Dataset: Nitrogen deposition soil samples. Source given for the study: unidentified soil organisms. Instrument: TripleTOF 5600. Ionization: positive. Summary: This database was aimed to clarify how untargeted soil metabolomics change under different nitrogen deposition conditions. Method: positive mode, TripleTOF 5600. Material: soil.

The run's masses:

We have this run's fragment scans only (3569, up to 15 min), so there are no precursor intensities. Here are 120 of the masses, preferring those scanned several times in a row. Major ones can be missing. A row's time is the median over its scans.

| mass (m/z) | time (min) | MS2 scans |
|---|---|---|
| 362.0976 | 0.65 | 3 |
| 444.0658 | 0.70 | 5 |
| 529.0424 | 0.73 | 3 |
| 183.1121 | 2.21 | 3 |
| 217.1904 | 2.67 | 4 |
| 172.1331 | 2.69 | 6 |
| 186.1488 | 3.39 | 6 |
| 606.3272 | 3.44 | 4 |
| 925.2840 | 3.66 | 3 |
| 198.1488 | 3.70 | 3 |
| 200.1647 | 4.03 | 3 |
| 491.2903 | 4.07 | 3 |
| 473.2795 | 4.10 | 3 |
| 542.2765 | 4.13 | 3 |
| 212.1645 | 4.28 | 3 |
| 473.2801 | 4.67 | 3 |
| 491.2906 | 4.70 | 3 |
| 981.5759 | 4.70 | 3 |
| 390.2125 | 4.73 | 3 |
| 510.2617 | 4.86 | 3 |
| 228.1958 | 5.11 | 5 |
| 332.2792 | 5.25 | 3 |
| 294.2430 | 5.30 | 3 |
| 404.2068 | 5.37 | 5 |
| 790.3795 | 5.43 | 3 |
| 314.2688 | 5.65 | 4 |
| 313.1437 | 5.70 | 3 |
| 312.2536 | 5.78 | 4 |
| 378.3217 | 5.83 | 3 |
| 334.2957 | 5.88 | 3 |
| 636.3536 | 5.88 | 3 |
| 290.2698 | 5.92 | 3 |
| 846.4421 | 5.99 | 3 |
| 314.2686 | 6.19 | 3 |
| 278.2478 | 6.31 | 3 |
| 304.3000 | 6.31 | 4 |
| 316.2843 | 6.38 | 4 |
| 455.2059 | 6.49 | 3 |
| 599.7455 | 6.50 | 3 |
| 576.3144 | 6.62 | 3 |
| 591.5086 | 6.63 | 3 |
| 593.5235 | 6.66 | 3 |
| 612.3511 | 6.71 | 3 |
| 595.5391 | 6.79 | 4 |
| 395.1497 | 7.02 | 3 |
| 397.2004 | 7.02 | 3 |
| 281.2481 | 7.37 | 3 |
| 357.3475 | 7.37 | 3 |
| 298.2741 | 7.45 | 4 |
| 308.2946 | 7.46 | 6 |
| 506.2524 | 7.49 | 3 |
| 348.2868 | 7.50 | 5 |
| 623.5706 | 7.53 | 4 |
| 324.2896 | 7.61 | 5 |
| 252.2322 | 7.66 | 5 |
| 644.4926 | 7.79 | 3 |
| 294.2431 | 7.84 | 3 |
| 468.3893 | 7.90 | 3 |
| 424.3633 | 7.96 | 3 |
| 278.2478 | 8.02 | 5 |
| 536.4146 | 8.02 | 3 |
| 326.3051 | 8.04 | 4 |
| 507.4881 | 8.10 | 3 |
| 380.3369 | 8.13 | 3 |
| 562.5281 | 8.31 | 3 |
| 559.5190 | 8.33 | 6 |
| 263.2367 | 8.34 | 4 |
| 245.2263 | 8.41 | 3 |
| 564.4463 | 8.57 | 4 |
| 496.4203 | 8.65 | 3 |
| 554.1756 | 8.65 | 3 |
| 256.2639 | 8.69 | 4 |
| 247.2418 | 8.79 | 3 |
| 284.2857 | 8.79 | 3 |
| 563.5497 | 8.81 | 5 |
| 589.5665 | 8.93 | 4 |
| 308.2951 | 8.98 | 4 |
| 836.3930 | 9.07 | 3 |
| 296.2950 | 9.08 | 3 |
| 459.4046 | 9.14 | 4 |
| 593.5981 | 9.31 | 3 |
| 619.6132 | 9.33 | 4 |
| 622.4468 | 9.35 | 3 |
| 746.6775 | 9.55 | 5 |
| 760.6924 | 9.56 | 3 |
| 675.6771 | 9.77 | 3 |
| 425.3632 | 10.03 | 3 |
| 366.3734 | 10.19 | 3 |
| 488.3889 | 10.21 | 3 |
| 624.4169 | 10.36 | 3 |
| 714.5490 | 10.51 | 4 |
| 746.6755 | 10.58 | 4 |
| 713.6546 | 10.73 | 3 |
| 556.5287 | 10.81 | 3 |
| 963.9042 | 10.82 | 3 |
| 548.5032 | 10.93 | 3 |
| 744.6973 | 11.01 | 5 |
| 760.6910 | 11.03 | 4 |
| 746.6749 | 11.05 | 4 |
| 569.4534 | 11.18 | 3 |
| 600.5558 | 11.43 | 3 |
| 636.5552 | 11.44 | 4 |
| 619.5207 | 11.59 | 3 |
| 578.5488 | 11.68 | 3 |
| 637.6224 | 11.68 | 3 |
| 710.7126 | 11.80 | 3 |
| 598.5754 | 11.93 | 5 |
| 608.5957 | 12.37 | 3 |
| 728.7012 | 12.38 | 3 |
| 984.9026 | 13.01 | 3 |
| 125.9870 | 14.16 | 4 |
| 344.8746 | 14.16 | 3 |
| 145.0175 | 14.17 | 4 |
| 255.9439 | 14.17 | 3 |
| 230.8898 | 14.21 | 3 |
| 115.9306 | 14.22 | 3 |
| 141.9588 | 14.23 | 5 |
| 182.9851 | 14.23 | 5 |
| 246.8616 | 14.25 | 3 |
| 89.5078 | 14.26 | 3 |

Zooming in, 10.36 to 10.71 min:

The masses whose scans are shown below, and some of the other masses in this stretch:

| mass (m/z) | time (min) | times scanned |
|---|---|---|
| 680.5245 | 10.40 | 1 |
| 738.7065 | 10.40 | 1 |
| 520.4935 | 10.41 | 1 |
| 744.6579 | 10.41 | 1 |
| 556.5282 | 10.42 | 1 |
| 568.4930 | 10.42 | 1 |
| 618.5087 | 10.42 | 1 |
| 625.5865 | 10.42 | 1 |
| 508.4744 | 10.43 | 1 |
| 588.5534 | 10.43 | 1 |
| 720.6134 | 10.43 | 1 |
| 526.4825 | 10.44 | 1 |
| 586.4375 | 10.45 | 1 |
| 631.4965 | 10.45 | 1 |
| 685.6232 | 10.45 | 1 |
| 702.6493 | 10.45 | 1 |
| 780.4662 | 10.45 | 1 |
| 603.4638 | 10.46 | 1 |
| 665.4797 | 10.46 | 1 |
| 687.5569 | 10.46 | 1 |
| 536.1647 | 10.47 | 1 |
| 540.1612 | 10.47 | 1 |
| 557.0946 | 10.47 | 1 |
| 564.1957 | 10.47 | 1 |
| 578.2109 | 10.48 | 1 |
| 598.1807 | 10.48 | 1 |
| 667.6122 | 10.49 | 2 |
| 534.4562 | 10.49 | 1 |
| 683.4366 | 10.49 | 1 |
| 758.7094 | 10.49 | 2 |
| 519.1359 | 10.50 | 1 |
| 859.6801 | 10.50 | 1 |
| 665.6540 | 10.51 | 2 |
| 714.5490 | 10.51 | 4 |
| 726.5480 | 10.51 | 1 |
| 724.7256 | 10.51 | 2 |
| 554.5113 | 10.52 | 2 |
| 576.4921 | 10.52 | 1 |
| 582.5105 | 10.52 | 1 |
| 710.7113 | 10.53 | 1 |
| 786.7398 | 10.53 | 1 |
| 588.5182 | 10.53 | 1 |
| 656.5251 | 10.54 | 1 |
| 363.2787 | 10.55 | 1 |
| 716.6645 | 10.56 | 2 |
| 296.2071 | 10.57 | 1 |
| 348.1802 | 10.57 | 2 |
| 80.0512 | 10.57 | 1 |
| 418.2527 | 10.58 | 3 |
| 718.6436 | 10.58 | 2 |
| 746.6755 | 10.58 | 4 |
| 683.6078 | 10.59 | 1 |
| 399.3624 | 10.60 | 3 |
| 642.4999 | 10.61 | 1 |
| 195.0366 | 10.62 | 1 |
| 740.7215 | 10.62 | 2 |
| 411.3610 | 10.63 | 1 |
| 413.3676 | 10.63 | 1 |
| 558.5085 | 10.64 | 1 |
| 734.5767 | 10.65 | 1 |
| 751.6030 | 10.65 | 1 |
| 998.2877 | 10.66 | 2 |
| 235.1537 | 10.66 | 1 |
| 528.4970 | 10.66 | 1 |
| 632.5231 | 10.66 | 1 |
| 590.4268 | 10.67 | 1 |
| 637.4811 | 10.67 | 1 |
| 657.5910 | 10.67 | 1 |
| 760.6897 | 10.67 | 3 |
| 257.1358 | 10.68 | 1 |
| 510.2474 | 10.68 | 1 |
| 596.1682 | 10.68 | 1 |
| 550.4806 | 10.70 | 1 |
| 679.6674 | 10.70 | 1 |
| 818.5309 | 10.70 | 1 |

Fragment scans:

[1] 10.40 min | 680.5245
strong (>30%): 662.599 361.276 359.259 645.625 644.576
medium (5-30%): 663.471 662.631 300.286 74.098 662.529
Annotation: Best ion formula, uncertain: C43H70NO5+.

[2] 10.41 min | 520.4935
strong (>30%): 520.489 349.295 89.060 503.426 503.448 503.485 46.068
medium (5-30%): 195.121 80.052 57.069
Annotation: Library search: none. No confident formula. Low-mass fragments fit 89.060 C4H9O2+, 57.069 C4H9+. Commonly read as 89.060 (polyethylene glycol unit), though other structures fit.

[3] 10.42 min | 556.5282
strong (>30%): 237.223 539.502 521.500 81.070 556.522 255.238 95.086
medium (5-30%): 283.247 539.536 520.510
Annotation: Best ion formula, uncertain: C34H70NO4+.
Annotated peaks:
- 539.502: C34H67O4+ (NH3 lost)
- 520.510: C34H66NO2+ (2 H2O lost)
- 237.223: C16H29O+
- 95.086: C7H11+
- 81.070: C6H9+

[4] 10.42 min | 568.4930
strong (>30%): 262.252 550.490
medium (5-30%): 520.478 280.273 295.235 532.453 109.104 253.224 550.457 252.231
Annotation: Likely formula C34H65NO5 ([M+H]+, ion C34H66NO5+).
Annotated peaks:
- 262.252: C18H32N+
- 252.231: C16H30NO+

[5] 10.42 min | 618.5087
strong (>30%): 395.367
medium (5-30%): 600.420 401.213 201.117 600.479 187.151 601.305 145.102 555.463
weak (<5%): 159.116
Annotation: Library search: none. Formula candidates: C38H68NO5+, score 0.26.

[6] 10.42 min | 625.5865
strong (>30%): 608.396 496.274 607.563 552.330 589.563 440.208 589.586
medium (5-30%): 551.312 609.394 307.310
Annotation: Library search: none. No confident formula. Neutral losses: 2 H2O to 589.563.

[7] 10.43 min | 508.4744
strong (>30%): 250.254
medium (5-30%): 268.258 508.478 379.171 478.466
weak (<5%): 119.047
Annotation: A weak lead: Cer 32:2;O2, C32H61NO3, [M+H]+.
Annotated peaks:
- 478.466: C31H60NO2+ (CH2O lost)
- 250.254: C17H32N+

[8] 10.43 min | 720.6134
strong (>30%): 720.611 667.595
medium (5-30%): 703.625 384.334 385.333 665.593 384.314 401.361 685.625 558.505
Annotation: Best ion formula, uncertain: C42H83NNaO6+. This ion alone may not settle the call.
Annotated peaks:
- 720.611: precursor
- 558.505: C33H68NO5+
- 401.361: C24H49O4+
- 385.333: C23H45O4+
- 384.314: C22H42NO4+

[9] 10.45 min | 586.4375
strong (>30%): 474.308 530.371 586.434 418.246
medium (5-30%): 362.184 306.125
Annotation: Likely formula C36H60NO3P ([M+H]+, ion C36H61NO3P+). Class: Benzene and substituted derivatives.
Annotated peaks:
- 586.434: precursor
- 530.371: C32H53NO3P+ (C4H8 lost)
- 474.308: C28H45NO3P+
- 418.246: C24H37NO3P+
- 362.184: C20H29NO3P+
Candidates for C36H60NO3P [M+H]+, with the chance of each:
- CCCCN(CCCC)P(=O)(Oc1ccc(C(C)(C)C)cc1C(C)(C)C)Oc1ccc(C(C)(C)C)cc1C(C)(C)C (in silico) 0.11
- CC(C)(C)c1cc(C(C)(C)C)c(OP(N)(=O)Oc2c(C(C)(C)C)cc(C(C)(C)C)cc2C(C)(C)C)c(C(C)(C)C)c1 (in silico) 0.03
- something else 0.86

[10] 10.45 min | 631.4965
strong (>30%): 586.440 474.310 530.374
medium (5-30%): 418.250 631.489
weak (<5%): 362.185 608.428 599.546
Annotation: Best ion formula, uncertain: C37H68NaO6+. This ion alone may not settle the call. Much of the strong signal is not assigned to this ion.

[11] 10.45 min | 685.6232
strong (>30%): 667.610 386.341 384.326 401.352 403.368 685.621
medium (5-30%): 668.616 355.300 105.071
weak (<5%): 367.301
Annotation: Best ion formula, uncertain: C44H81N2O3+.
Annotated peaks:
- 685.621: precursor
- 667.610: C44H79N2O2+ (H2O lost)
- 403.368: C26H47N2O+
- 401.352: C26H45N2O+
- 386.341: C26H44NO+
- 384.326: C26H42NO+
- 367.301: C26H39O+
- 355.300: C25H39O+
- 105.071: C8H9+
Candidates for C44H80N2O3 [M+H]+, with the chance of each:
- CCCCCCCCCCCCCCCCCC(=O)NCc1cccc(CNC(=O)CCCCCCCCCCC(O)CCCCCC)c1 0.20
- something else 0.80

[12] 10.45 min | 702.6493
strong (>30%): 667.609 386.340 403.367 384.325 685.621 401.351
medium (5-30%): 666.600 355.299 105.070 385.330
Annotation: Best ion formula, uncertain: C44H84N3O3+. This ion alone may not settle the call.
Annotated peaks:
- 685.621: C44H81N2O3+ (NH3 lost)
- 667.609: C44H79N2O2+ (H2O + NH3 lost)
- 403.367: C26H47N2O+
- 401.351: C26H45N2O+
- 355.299: C25H39O+
- 105.070: C8H9+

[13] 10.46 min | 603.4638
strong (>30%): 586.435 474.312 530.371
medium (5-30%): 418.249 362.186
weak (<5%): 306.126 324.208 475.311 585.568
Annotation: Appears at about the same time as scan 9, and together they fit one molecule, C36H60NO3P, as [M+H]+ there and [M+NH4]+ here. The ion is then C36H64N2O3P+.
Annotated peaks:
- 586.435: C36H61NO3P+ (NH3 lost)
- 530.371: C32H53NO3P+ (C4H11N lost)
- 474.312: C28H45NO3P+
- 418.249: C24H37NO3P+
- 362.186: C20H29NO3P+

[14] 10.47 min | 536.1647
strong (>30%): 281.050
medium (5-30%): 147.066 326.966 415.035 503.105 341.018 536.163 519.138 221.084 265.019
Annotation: Reads as siloxane background ion.

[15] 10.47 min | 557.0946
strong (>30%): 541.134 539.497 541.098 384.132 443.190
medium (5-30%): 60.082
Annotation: Reads as siloxane background ion. A better scan would help confirm this.

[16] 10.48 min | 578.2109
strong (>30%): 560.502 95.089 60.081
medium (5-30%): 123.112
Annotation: Reads as siloxane background ion. A better scan would help confirm this.

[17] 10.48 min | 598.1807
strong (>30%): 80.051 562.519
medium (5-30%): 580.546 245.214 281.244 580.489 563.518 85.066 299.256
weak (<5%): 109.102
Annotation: Best ion formula, uncertain: C26H32NO15+. A better scan would help confirm this.
Annotated peaks:
- 85.066: C5H9O+
- 80.051: C5H6N+

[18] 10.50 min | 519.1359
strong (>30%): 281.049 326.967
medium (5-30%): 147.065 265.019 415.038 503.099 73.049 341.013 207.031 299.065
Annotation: Reads as siloxane background ion.

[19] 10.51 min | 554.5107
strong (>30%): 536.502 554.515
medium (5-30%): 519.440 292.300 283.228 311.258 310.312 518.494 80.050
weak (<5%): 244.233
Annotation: Best ion formula, uncertain: C34H68NO4+. A better scan would help confirm this.
Annotated peaks:
- 554.515: precursor
- 536.502: C34H66NO3+ (H2O lost)
- 518.494: C34H64NO2+ (2 H2O lost)
- 311.258: C19H35O3+
- 310.312: C20H40NO+
- 292.300: C20H38N+
- 283.228: C17H31O3+
- 80.050: C5H6N+

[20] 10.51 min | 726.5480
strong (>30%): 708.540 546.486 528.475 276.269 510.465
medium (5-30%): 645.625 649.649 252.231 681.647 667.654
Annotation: Probably HexCer 35:3;O3, C41H75NO9, as [M+H]+.
Annotated peaks:
- 708.540: C41H74NO8+ (H2O lost)
- 546.486: C35H64NO3+
- 528.475: C35H62NO2+
- 276.269: C19H34N+
- 252.231: C16H30NO+

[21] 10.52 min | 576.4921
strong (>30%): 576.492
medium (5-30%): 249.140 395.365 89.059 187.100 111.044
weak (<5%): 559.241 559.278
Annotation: Best ion formula, uncertain: C34H67NNaO4+. This ion alone may not settle the call.

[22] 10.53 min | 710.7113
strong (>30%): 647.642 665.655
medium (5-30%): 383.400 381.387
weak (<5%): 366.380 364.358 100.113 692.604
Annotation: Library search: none. Formula candidates: C44H92N3O3+, score 0.26. Neutral losses: C2H7N to 665.655.

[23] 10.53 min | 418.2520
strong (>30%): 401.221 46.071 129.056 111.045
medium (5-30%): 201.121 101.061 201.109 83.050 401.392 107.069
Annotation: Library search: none. No confident formula. Low-mass fragments fit 107.069 C4H11O3+, 101.061 C5H9O2+.

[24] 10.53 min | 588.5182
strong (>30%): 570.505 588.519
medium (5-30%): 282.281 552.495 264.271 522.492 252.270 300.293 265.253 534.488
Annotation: Best ion formula, uncertain: C34H70NO6+.
Annotated peaks:
- 588.519: precursor
- 570.505: C34H68NO5+ (H2O lost)
- 552.495: C34H66NO4+ (2 H2O lost)
- 534.488: C34H64NO3+ (3 H2O lost)
- 522.492: C33H64NO3+
- 282.281: C18H36NO+
- 265.253: C18H33O+
- 264.271: C18H34N+
- 252.270: C17H34N+

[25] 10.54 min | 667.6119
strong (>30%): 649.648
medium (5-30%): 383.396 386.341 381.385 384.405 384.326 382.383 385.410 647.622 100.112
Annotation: Best ion formula, uncertain: C44H79N2O2+. A better scan would help confirm this.

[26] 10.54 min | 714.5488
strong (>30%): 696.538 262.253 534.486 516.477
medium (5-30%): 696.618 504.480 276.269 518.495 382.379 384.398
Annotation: A weak lead: HexCer 34:2;O3, C40H75NO9, [M+H]+.
Annotated peaks:
- 696.538: C40H74NO8+ (H2O lost)
- 534.486: C34H64NO3+
- 518.495: C34H64NO2+
- 516.477: C34H62NO2+
- 504.480: C33H62NO2+
- 276.269: C19H34N+
- 262.253: C18H32N+

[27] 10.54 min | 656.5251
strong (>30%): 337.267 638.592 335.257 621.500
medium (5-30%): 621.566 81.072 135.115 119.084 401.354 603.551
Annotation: Best ion formula, uncertain: C41H70NO5+. Much of the strong signal is not assigned to this ion.

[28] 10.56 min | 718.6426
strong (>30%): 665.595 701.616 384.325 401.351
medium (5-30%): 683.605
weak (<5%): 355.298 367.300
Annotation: Likely formula C44H80N2O4 ([M+NH4]+, ion C44H84N3O4+).
Annotated peaks:
- 701.616: C44H81N2O4+ (NH3 lost)
- 683.605: C44H79N2O3+ (H2O + NH3 lost)
- 665.595: C44H77N2O2+ (2 H2O + NH3 lost)
- 401.351: C26H45N2O+

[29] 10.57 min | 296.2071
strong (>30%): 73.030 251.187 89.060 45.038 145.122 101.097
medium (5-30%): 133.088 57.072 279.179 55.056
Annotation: Ion formula C13H30NO6+; adduct and structure open.
Annotated peaks:
- 279.179: C13H27O6+ (NH3 lost)
- 251.187: C12H27O5+ (CH3NO lost)
- 145.122: C8H17O2+
- 101.097: C6H13O+
- 89.060: C4H9O2+
- 55.056: C4H7+

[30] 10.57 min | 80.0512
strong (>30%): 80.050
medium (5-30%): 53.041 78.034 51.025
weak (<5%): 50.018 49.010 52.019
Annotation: Ion formula C5H6N+; adduct and structure open.

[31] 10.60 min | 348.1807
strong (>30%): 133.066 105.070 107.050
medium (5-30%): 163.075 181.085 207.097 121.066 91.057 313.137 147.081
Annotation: Likely formula C19H22O5 ([M+NH4]+, ion C19H26NO5+).
Annotated peaks:
- 181.085: C10H13O3+
- 163.075: C10H11O2+
- 147.081: C10H11O+
- 121.066: C8H9O+
- 107.050: C7H7O+
- 105.070: C8H9+
Candidates for C19H22O5 [M+NH4]+, with the chance of each:
- OCC(O)COc1ccc(Cc2ccc(OCC3CO3)cc2)cc1 0.13
- OCC(O)COc1ccccc1Cc1ccccc1OCC1CO1 0.06
- OCC(O)COc1ccccc1Cc1ccc(OCC2CO2)cc1 0.05
- something else 0.76

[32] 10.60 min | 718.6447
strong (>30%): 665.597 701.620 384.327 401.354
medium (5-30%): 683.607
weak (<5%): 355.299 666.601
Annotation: Likely formula C44H80N2O4 ([M+NH4]+, ion C44H84N3O4+).
Annotated peaks:
- 701.620: C44H81N2O4+ (NH3 lost)
- 683.607: C44H79N2O3+ (H2O + NH3 lost)
- 665.597: C44H77N2O2+ (2 H2O + NH3 lost)
- 401.354: C26H45N2O+
- 384.327: C26H42NO+

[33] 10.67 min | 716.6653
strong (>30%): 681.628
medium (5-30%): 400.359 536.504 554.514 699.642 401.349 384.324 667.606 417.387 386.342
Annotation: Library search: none. Formula candidates: C45H86N3O3+, score 0.46. Neutral losses: NH3 to 699.642, H2O + NH3 to 681.628.

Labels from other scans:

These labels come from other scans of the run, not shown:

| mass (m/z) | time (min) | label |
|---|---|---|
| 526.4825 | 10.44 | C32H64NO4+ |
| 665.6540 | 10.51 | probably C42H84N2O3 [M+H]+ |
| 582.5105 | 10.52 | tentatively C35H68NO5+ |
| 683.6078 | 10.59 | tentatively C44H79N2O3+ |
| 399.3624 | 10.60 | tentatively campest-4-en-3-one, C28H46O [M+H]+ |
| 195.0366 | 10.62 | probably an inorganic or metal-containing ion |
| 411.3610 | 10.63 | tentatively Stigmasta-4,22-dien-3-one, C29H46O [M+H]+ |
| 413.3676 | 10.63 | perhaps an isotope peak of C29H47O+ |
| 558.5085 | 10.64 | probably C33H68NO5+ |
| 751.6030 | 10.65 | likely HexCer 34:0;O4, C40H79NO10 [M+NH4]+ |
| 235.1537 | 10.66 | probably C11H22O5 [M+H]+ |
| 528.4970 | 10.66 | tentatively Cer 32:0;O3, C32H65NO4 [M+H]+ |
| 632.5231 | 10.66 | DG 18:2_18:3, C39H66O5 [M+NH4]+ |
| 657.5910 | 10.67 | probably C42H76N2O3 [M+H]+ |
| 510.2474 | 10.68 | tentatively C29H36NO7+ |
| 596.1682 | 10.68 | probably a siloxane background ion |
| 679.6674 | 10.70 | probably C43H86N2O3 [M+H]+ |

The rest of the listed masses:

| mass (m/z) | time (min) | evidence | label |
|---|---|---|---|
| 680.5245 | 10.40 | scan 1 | tentatively C43H70NO5+ |
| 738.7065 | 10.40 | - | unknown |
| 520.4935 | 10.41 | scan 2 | unknown |
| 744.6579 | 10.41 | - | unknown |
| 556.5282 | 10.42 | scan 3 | tentatively C34H70NO4+ |
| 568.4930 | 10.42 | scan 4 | probably C34H65NO5 [M+H]+ |
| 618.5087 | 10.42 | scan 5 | unknown |
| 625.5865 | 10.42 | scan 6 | unknown |
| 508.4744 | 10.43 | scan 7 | tentatively Cer 32:2;O2, C32H61NO3 [M+H]+ |
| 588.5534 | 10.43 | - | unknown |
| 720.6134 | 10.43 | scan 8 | tentatively C42H83NNaO6+ |
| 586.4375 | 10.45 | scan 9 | probably C36H60NO3P [M+H]+ |
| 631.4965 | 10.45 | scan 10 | tentatively C37H68NaO6+ (the spectrum may be mixed) |
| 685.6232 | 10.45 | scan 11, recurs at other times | tentatively C44H81N2O3+ (perhaps background, or a peak's tail) |
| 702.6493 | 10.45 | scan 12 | tentatively C44H84N3O3+ |
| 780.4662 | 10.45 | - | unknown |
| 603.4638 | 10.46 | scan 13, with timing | probably [M+NH4]+ of the molecule that gives 586.4375 (C36H60NO3P) |
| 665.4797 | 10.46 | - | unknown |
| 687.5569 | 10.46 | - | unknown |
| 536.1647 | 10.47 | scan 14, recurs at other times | probably a siloxane background ion (perhaps background, or a peak's tail) |
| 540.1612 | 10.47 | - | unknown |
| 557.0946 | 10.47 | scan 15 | probably a siloxane background ion |
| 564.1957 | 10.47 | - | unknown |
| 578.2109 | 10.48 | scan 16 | probably a siloxane background ion |
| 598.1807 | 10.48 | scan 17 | tentatively C26H32NO15+ |
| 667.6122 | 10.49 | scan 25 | tentatively C44H79N2O2+ |
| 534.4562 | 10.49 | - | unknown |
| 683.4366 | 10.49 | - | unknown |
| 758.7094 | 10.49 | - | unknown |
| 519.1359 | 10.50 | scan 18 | probably a siloxane background ion |
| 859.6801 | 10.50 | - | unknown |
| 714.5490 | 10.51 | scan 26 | tentatively HexCer 34:2;O3, C40H75NO9 [M+H]+ |
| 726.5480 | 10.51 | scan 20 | likely HexCer 35:3;O3, C41H75NO9 [M+H]+ |
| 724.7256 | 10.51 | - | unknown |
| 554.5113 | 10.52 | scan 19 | tentatively C34H68NO4+ |
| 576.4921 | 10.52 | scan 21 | tentatively C34H67NNaO4+ |
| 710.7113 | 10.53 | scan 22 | unknown |
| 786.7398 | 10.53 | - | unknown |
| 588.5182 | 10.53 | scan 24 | tentatively C34H70NO6+ |
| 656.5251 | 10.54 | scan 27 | tentatively C41H70NO5+ (the spectrum may be mixed) |
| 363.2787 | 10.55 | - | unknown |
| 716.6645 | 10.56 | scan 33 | unknown |
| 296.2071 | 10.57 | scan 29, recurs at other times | C13H30NO6+ (perhaps background, or a peak's tail) |
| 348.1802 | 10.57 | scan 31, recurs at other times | probably C19H22O5 [M+NH4]+ (perhaps background, or a peak's tail) |
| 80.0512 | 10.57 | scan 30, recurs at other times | probably C5H6N+ (perhaps background, or a peak's tail) |
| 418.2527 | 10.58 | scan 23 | unknown |
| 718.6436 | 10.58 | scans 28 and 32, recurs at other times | probably C44H80N2O4 [M+NH4]+ (perhaps background, or a peak's tail) |
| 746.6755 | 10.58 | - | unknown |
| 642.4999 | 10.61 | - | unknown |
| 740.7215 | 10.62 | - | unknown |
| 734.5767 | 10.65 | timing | probably [M+H]+ of the molecule that gives 751.6030 (likely HexCer 34:0;O4) |
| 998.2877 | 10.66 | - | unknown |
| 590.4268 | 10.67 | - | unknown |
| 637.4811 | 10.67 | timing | probably [M+Na]+ of the molecule that gives 632.5231 (DG 18:2_18:3) |
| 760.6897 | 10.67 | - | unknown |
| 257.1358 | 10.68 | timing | probably [M+Na]+ of the molecule that gives 235.1537 (C11H22O5) |
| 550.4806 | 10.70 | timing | probably [M+Na]+ of the molecule that gives 528.4970 (tentatively Cer 32:0;O3) |
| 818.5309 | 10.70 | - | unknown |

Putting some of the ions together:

- At 10.45 min, 2 masses probably come from one molecule, C36H60NO3P: 586.4375 [M+H]+ and 603.4638 [M+NH4]+.
- At 10.65 min, 2 masses probably come from one molecule, likely HexCer 34:0;O4 (C40H79NO10): 751.6030 [M+NH4]+ and 734.5767 [M+H]+.
- At 10.66 min, 2 masses probably come from one molecule, C11H22O5: 235.1537 [M+H]+ and 257.1358 [M+Na]+.
- At 10.66 min, 2 masses probably come from one molecule, tentatively Cer 32:0;O3 (C32H65NO4): 528.4970 [M+H]+ and 550.4806 [M+Na]+.
- At 10.66 min, 2 masses probably come from one molecule, DG 18:2_18:3 (C39H66O5): 632.5231 [M+NH4]+ and 637.4811 [M+Na]+.